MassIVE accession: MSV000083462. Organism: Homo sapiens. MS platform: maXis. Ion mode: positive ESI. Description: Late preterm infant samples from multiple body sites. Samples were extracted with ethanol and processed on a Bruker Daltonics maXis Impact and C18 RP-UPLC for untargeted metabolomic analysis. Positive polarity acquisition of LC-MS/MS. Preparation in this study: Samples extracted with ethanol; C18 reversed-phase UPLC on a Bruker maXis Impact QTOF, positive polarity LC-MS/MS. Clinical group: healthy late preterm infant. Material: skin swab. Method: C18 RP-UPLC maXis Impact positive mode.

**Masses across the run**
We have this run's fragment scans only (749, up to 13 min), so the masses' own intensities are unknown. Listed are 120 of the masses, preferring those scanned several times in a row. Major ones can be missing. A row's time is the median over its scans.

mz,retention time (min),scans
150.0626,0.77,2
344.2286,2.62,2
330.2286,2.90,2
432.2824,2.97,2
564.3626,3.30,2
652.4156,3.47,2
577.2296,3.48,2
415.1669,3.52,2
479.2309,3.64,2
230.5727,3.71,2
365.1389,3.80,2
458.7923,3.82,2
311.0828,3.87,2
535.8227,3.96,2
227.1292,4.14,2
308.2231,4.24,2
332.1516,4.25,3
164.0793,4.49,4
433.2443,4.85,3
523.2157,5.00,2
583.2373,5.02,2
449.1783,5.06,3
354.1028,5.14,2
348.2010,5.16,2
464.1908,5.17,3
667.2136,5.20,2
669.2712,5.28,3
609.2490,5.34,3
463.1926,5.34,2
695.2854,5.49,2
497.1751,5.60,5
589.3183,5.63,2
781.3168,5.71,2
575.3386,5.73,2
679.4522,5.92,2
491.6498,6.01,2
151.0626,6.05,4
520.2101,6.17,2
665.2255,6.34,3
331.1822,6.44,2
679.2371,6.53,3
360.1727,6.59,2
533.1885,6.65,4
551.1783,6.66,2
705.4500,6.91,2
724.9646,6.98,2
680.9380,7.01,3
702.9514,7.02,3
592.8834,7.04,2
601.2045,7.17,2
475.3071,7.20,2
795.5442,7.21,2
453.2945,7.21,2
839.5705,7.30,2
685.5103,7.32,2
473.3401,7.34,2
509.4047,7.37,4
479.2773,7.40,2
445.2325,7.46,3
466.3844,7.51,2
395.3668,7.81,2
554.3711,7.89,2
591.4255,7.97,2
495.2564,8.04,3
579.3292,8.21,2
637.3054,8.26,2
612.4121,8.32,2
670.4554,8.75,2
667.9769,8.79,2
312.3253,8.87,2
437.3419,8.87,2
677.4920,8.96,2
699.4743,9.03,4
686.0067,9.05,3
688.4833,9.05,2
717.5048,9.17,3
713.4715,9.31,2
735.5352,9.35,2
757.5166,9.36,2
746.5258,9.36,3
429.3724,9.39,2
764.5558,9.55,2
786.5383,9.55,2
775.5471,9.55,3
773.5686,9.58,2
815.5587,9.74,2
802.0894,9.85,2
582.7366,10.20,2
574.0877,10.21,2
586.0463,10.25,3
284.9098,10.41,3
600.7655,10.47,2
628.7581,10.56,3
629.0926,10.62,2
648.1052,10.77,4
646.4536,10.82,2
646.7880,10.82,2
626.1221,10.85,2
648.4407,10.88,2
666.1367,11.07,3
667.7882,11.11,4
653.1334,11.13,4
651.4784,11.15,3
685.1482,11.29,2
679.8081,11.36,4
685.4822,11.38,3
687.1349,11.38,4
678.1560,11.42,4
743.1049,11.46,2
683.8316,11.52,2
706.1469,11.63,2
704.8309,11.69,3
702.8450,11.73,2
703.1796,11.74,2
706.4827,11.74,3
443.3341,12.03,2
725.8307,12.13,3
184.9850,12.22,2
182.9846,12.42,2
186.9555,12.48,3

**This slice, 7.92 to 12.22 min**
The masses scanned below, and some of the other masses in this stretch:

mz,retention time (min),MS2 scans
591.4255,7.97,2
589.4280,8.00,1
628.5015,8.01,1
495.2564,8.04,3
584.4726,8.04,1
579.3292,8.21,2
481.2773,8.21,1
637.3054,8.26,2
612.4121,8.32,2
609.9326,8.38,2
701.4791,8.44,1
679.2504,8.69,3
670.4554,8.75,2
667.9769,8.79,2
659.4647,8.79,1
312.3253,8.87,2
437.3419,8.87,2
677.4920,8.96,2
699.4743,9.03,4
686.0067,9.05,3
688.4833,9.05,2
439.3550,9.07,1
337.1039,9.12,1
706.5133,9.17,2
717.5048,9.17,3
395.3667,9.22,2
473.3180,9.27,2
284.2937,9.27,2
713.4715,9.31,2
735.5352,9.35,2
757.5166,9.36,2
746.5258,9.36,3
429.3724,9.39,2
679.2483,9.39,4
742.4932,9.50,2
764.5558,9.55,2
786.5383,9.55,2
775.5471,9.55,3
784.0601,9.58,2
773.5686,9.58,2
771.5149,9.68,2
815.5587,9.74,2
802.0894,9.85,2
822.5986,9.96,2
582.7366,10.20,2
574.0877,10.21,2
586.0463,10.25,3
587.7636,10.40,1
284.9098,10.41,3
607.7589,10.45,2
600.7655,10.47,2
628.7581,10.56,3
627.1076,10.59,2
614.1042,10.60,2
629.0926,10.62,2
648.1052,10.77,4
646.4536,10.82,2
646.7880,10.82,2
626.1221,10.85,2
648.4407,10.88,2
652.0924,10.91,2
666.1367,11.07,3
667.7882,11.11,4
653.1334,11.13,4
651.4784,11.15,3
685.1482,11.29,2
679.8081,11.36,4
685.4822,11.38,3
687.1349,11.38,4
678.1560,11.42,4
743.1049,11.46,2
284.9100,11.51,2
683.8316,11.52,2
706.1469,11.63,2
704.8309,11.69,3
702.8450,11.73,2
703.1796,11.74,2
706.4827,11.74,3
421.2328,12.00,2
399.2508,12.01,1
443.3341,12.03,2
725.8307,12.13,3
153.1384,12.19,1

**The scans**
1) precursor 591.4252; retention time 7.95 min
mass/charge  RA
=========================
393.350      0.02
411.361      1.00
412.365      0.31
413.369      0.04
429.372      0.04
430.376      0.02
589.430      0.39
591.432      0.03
C35H59O7+; most likely C35H58O7 as [M+H]+. No structure assigned. Estimated probability 0.95.
Possible structures for C35H58O7 [M+H]+ (probability):
- CCC(CCC(C)C1CCC2C3C(=O)C=C4CC(OC5OC(CO)C(O)C(O)C5O)CCC4(C)C3CCC12C)C(C)C, p=0.47
- other, p=0.53
Peak formulas, by exact mass:
- 591.432 = precursor
- 411.361 = C29H47O+ loss of C6H12O6

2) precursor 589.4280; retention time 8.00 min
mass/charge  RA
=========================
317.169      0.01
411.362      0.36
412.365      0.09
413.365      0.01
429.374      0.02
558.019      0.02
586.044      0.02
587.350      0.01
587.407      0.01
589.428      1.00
Tentatively CCCCCCCCCCCCCCOCCOCCOCCOCCOCCOCCOCCOCCO or a related isomer (C30H62O9, [M+Na]+). Another ion of the same compound would help confirm this. Estimated probability 0.53.

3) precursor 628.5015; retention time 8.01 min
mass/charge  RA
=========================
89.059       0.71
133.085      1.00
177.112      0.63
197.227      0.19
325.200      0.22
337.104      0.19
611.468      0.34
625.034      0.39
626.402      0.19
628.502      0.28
C32H70NO10+; most likely C32H66O10 as [M+NH4]+. No structure assigned. Estimated probability 0.97. Class: Organooxygen compounds.
Possible structures for C32H66O10 [M+NH4]+ (probability):
- CCCCCCCCCCCCCCOCCOCCOCCOCCOCCOCCOCCOCCOCCO, p=0.49
- other, p=0.51
Peak formulas, by exact mass:
- 628.502 = precursor
- 611.468 = C32H67O10+ loss of NH3
- 325.200 = C18H29O5+
- 197.227 = C14H29+
- 177.112 = C8H17O4+
- 133.085 = C6H13O3+
- 89.059 = C4H9O2+

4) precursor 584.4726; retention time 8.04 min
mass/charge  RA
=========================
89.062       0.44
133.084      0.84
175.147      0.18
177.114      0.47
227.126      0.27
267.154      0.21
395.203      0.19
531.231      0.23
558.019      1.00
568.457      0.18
Comes out with scan 2, and together they fit one molecule, C30H62O9, as [M+Na]+ there and [M+NH4]+ here. The ion is then C30H66NO9+.
Peak formulas, by exact mass:
- 227.126 = C12H19O4+
- 177.114 = C8H17O4+
- 175.147 = C13H19+
- 133.084 = C6H13O3+
- 89.062 = C4H9O2+

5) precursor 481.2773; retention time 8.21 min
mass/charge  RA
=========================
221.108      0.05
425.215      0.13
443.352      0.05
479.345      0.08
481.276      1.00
Composition C24H42NaO8+; not identified further. Another ion of the same compound would help confirm this.

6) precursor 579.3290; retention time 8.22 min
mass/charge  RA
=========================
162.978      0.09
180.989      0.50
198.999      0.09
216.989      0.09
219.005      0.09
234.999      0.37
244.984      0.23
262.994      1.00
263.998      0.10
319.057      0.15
Tentative composition C28H52O10P+. Estimated probability 0.67.
Peak formulas, by exact mass:
- 262.994 = C8H8O8P+
- 244.984 = C8H6O7P+
- 234.999 = C7H8O7P+
- 219.005 = C7H8O6P+
- 216.989 = C7H6O6P+
- 198.999 = C4H8O7P+
- 180.989 = C4H6O6P+
- 162.978 = C4H4O5P+

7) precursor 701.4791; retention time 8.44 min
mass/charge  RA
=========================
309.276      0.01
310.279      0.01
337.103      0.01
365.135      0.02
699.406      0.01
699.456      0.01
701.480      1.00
Tentative composition C36H70NaO11+. A better scan would help confirm this.

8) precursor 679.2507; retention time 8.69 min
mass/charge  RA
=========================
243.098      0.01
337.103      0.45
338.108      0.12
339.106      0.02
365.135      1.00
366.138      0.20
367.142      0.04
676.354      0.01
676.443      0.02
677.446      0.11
Formula candidates: C40H39O10+ 0.09.

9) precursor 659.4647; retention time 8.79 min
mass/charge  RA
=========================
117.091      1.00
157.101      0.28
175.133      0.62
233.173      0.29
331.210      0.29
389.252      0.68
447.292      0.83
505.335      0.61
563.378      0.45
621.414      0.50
Formula candidates: C43H63O5+ 0.12.

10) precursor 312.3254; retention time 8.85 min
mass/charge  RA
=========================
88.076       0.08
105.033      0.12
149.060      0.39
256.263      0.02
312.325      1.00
Tentative composition C20H42NO+. A better scan would help confirm this.

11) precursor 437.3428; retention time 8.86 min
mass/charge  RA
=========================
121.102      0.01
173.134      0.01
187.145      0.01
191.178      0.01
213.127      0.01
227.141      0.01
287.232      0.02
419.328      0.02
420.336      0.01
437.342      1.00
Composition C30H45O2+; not identified further. A better scan would help confirm this. Estimated probability 0.92.
Peak formulas, by exact mass:
- 437.342 = precursor
- 419.328 = C30H43O+ loss of H2O
- 227.141 = C16H19O+
- 213.127 = C15H17O+
- 191.178 = C14H23+
- 173.134 = C13H17+
- 121.102 = C9H13+

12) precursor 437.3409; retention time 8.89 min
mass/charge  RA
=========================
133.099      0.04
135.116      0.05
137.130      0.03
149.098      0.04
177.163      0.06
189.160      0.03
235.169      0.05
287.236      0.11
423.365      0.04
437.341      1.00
Composition C30H45O2+; not identified further. Estimated probability 0.94.
Peak formulas, by exact mass:
- 437.341 = precursor
- 287.236 = C20H31O+ loss of C10H14O
- 235.169 = C15H23O2+
- 177.163 = C13H21+
- 149.098 = C10H13O+
- 135.116 = C10H15+

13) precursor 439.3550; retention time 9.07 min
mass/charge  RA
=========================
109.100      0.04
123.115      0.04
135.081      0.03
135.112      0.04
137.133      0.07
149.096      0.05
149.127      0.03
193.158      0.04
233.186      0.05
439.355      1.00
Composition C30H47O2+; not identified further. A better scan would help confirm this. Estimated probability 0.97.
Peak formulas, by exact mass:
- 439.355 = precursor
- 193.158 = C13H21O+
- 149.096 = C10H13O+
- 137.133 = C10H17+
- 135.081 = C9H11O+
- 123.115 = C9H15+
- 109.100 = C8H13+

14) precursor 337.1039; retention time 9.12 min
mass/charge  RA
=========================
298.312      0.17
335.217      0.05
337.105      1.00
Tentative composition C18H18NaO5+. A better scan would help confirm this.

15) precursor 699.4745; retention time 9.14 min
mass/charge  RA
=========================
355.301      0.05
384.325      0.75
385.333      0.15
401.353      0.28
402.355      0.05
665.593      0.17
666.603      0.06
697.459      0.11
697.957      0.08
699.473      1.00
A weak lead: PC 30:4, C38H68NO8P, [M+H]+. What was isolated is the M+1 isotope of that ion. Estimated probability 0.63.

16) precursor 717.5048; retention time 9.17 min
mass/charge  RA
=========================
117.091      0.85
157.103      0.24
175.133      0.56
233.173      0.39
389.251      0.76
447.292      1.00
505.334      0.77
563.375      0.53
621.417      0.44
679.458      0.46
Formula candidates: C46H69O6+ 0.10.

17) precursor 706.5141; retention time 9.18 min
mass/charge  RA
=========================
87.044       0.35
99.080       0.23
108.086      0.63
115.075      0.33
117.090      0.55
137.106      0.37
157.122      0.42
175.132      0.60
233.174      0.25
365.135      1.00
Tentative composition C41H73NO6P+. Another ion of the same compound would help confirm this.

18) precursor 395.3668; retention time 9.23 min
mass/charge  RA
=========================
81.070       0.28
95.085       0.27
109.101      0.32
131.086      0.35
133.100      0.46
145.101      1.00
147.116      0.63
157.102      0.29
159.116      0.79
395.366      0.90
Tentative composition C29H47+. Estimated probability 0.88. Class: Steroids and steroid derivatives.
Possible structures (probability):
- Ikshusterol, CCC(CCC(C)C1CCC2C3C(O)C=C4CC(O)CCC4(C)C3CCC12C)C(C)C as [M+H-2H2O]+, p=0.19
- Stigmast-4-ene-3,6-diol, CCC(CCC(C)C1CCC2C3CC(O)C4=CC(O)CCC4(C)C3CCC12C)C(C)C as [M+H-2H2O]+, p=0.04
- CCC(CCC(C)C1CCC2C3C=CC4=CC=CCC4(C)C3CCC12C)C(C)C as [M+H]+, p=0.04
- other, p=0.73
Peak formulas, by exact mass:
- 395.366 = precursor
- 159.116 = C12H15+
- 157.102 = C12H13+
- 147.116 = C11H15+
- 145.101 = C11H13+
- 133.100 = C10H13+
- 131.086 = C10H11+
- 109.101 = C8H13+
- 95.085 = C7H11+
- 81.070 = C6H9+

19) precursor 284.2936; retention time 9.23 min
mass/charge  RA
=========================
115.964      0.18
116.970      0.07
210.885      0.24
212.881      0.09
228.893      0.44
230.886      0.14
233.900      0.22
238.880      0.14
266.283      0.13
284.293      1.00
Tentative composition C18H38NO+. A better scan would help confirm this. Much of the strong signal is not assigned to this ion.

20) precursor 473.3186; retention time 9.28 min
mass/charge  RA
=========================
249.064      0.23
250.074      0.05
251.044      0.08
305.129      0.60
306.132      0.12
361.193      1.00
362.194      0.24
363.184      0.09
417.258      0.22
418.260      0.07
C29H46O3P+; most likely C29H45O3P as [M+H]+. No structure assigned. Estimated probability 0.94. Class: Benzene and substituted derivatives.
Possible structures for C29H45O3P [M+H]+ (probability):
- CC(C)(C)c1ccc(OP(C)(=O)Oc2ccc(C(C)(C)C)cc2C(C)(C)C)c(C(C)(C)C)c1, p=0.25
- bis(2,4-ditert-butylphenyl) methyl phosphite, COP(Oc1ccc(C(C)(C)C)cc1C(C)(C)C)Oc1ccc(C(C)(C)C)cc1C(C)(C)C, p=0.14
- Cc1cc(C(C)(C)C)c(OP(O)Oc2ccc(C(C)(C)C)cc2C(C)(C)C)c(C(C)(C)C)c1, p=0.11
- other, p=0.50
Peak formulas, by exact mass:
- 417.258 = C25H38O3P+ loss of C4H8
- 361.193 = C21H30O3P+ loss of C8H16
- 305.129 = C17H22O3P+ loss of C12H24

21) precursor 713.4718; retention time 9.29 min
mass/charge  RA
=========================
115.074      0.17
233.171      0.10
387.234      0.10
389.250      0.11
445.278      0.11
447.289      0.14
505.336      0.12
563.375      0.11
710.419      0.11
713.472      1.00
Unknown.

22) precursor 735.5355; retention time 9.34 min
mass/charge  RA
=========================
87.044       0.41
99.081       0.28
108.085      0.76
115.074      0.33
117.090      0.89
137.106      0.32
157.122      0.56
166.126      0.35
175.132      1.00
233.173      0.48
Tentative composition C42H76N2O6P+. A better scan would help confirm this. Estimated probability 0.68.
Peak formulas, by exact mass:
- 175.132 = C9H19O3+
- 157.122 = C9H17O2+
- 137.106 = C8H13N2+
- 117.090 = C6H13O2+
- 99.081 = C6H11O+
- 87.044 = C4H7O2+

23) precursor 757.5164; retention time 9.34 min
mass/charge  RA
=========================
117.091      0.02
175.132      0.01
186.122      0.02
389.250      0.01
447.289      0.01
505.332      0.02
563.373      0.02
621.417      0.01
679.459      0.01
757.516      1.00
Tentative composition C43H75NaO7P+. Another ion of the same compound would help confirm this.

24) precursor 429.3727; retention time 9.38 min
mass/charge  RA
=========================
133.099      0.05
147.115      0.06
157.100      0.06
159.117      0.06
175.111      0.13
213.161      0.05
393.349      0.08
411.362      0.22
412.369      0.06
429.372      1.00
C29H49O2+; most likely C29H48O2 as [M+H]+. No structure assigned. Estimated probability 0.86. Class: Steroids and steroid derivatives.
Possible structures for C29H48O2 [M+H]+ (probability):
- CCC(CCC(C)C1CCC2C3C(=O)C=C4CC(O)CCC4(C)C3CCC12C)C(C)C, p=0.24
- 6alpha-hydroxystigmast-4-en-3-one, CCC(CCC(C)C1CCC2C3CC(O)C4=CC(=O)CCC4(C)C3CCC12C)C(C)C, p=0.10
- CCC(CCC(C)C1CCC2C3C(C=O)=C4CC(O)CCC4(C)C3CCC12C)C(C)C, p=0.05
- other, p=0.61
Peak formulas, by exact mass:
- 429.372 = precursor
- 411.362 = C29H47O+ loss of H2O
- 393.349 = C29H45+ loss of 2 H2O
- 175.111 = C12H15O+
- 159.117 = C12H15+
- 157.100 = C12H13+
- 147.115 = C11H15+

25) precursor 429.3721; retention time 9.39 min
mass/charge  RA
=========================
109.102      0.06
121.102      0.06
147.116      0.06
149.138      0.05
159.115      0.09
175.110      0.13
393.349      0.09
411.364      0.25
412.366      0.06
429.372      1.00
C29H49O2+; most likely C29H48O2 as [M+H]+. No structure assigned. Estimated probability 0.85. Class: Steroids and steroid derivatives.
Possible structures for C29H48O2 [M+H]+ (probability):
- CCC(CCC(C)C1CCC2C3C(=O)C=C4CC(O)CCC4(C)C3CCC12C)C(C)C, p=0.23
- 6alpha-hydroxystigmast-4-en-3-one, CCC(CCC(C)C1CCC2C3CC(O)C4=CC(=O)CCC4(C)C3CCC12C)C(C)C, p=0.10
- CCC(CCC(C)C1CCC2C3C(C=O)=C4CC(O)CCC4(C)C3CCC12C)C(C)C, p=0.05
- other, p=0.62
Peak formulas, by exact mass:
- 429.372 = precursor
- 411.364 = C29H47O+ loss of H2O
- 393.349 = C29H45+ loss of 2 H2O
- 175.110 = C12H15O+
- 147.116 = C11H15+
- 121.102 = C9H13+
- 109.102 = C8H13+

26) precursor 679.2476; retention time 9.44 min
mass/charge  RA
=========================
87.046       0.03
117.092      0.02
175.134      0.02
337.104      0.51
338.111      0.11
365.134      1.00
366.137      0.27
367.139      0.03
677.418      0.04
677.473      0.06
Formula candidates: C29H43O18+ 0.20.

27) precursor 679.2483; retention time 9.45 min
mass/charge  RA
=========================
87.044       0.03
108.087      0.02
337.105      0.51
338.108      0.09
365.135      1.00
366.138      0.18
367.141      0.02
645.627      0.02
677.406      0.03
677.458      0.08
Formula candidates: C29H43O18+ 0.27.

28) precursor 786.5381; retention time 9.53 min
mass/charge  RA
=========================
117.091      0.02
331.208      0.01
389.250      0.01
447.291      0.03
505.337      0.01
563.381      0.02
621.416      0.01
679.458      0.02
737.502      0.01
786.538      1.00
A weak lead: PC O-36:6, C44H78NO7P, [M+Na]+. Another ion of the same compound would help confirm this. Estimated probability 0.62.
Peak formulas, by exact mass:
- 786.538 = precursor
- 117.091 = C6H13O2+

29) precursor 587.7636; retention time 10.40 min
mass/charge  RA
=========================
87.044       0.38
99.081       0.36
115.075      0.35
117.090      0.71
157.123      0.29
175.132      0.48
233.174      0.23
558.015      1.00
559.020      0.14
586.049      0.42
Low-mass fragments fit 87.044 C4H7O2+.

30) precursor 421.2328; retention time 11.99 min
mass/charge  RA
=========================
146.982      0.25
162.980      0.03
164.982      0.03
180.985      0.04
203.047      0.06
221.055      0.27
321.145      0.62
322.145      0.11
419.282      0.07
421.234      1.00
C18H39NaO7P+; most likely C18H39O7P as [M+Na]+. No structure assigned. Estimated probability 0.97. Class: Organic phosphoric acids and derivatives.
Peak formulas, by exact mass:
- 421.234 = precursor
- 321.145 = C12H27NaO6P+ loss of C6H12O
- 221.055 = C6H15NaO5P+
- 146.982 = C2H5NaO4P+

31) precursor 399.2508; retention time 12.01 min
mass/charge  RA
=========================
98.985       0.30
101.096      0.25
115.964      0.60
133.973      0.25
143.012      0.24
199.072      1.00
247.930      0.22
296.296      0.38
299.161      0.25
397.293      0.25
Comes out with scan 30, and together they fit one molecule, C18H39O7P, as [M+Na]+ there and [M+H]+ here. [M+H]+ of C18H39O7P; best candidate, uncertain: Tri(butoxyethyl)phosphate, CCCCOCCOP(=O)(OCCOCCCC)OCCOCCCC.

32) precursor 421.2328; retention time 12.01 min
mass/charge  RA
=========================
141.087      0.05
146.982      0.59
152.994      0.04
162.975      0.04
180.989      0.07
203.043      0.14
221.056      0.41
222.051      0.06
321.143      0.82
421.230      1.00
Elutes with scan 31, and together they fit one molecule, C18H39O7P, as [M+H]+ there and [M+Na]+ here. That would make the ion C18H39NaO7P+.
Peak formulas, by exact mass:
- 421.230 = precursor
- 321.143 = C12H27NaO6P+ loss of C6H12O
- 203.043 = C6H13NaO4P+
- 162.975 = C2H5NaO5P+
- 146.982 = C2H5NaO4P+

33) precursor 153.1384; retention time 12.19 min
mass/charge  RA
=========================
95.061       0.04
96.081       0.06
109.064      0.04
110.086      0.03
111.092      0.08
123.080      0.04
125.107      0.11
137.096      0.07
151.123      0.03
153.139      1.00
Composition C9H17N2+; not identified further. Estimated probability 0.98.
Peak formulas, by exact mass:
- 153.139 = precursor
- 125.107 = C7H13N2+ loss of C2H4
- 111.092 = C6H11N2+ loss of C3H6
- 96.081 = C6H10N+ loss of C3H7N
- 95.061 = C5H7N2+ loss of C4H10

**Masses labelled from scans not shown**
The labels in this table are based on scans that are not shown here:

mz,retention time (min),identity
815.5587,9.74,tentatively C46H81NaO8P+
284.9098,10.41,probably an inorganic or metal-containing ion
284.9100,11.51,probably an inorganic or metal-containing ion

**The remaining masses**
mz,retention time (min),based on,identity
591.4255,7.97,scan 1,probably C35H58O7 [M+H]+
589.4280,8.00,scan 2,"tentatively CCCCCCCCCCCCCCOCCOCCOCCOCCOCCOCCOCCOCCO or an isomer, C30H62O9 [M+Na]+, usually a lab contaminant"
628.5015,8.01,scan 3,probably C32H66O10 [M+NH4]+
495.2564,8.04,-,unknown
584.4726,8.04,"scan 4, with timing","probably [M+NH4]+ of the molecule that gives 589.4280 (tentatively CCCCCCCCCCCCCCOCCOCCOCCOCCOCCOCCOCCOCCO or an isomer), usually a lab contaminant"
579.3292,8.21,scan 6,tentatively C28H52O10P+
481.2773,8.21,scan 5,probably C24H42NaO8+
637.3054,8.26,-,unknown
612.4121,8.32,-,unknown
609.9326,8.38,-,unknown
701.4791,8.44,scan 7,tentatively C36H70NaO11+
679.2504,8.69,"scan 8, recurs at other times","unknown (perhaps background, or a peak's tail)"
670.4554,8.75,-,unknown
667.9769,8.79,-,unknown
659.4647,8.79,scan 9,unknown
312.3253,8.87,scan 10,tentatively C20H42NO+
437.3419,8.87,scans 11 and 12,probably C30H45O2+
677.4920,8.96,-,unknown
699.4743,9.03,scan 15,perhaps an isotope peak of C38H69NO8P+
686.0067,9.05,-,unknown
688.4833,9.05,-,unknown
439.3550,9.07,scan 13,probably C30H47O2+
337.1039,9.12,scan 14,tentatively C18H18NaO5+
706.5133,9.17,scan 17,tentatively C41H73NO6P+
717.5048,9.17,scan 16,unknown
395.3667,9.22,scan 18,tentatively C29H47+
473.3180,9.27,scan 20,probably C29H45O3P [M+H]+
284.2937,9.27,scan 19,tentatively C18H38NO+ (the spectrum may be mixed)
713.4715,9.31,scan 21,unknown
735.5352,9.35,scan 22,tentatively C42H76N2O6P+
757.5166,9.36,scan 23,tentatively C43H75NaO7P+
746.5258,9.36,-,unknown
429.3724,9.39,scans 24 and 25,probably C29H48O2 [M+H]+
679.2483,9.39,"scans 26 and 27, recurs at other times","unknown (perhaps background, or a peak's tail)"
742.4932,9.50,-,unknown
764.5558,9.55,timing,probably [M+H]+ of the molecule that gives 786.5383 (tentatively PC O-36:6)
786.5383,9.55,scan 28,"tentatively PC O-36:6, C44H78NO7P [M+Na]+"
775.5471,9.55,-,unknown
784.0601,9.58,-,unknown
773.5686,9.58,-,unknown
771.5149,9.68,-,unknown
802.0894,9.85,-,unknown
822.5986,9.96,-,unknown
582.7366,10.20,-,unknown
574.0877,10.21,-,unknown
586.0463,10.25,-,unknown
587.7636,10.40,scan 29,unknown
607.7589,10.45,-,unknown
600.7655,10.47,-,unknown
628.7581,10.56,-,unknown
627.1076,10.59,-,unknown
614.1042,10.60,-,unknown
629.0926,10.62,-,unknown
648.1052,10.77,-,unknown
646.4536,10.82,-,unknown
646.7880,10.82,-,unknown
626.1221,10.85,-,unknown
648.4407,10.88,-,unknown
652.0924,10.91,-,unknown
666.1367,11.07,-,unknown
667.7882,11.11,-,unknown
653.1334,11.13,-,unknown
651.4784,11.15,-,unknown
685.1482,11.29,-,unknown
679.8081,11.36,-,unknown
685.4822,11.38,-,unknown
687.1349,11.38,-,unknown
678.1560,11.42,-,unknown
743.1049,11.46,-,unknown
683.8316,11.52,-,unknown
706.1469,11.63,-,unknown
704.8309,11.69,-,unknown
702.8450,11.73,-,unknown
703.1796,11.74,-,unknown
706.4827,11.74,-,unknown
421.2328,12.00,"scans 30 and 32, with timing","probably [M+Na]+ of the molecule that gives 399.2508 (tentatively Tri(butoxyethyl)phosphate), usually a lab contaminant"
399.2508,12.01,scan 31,"tentatively Tri(butoxyethyl)phosphate, C18H39O7P [M+H]+, usually a lab contaminant"
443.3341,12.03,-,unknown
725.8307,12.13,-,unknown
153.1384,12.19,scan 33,C9H17N2+

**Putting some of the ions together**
- At 8.00 min, 2 masses probably come from one molecule, tentatively CCCCCCCCCCCCCCOCCOCCOCCOCCOCCOCCOCCOCCO or an isomer (C30H62O9), usually a lab contaminant: 589.4280 [M+Na]+ and 584.4726 [M+NH4]+.
- At 9.55 min, 2 masses probably come from one molecule, tentatively PC O-36:6 (C44H78NO7P): 786.5383 [M+Na]+ and 764.5558 [M+H]+.
- At 12.01 min, 2 masses probably come from one molecule, tentatively Tri(butoxyethyl)phosphate (C18H39O7P), usually a lab contaminant: 399.2508 [M+H]+ and 421.2328 [M+Na]+.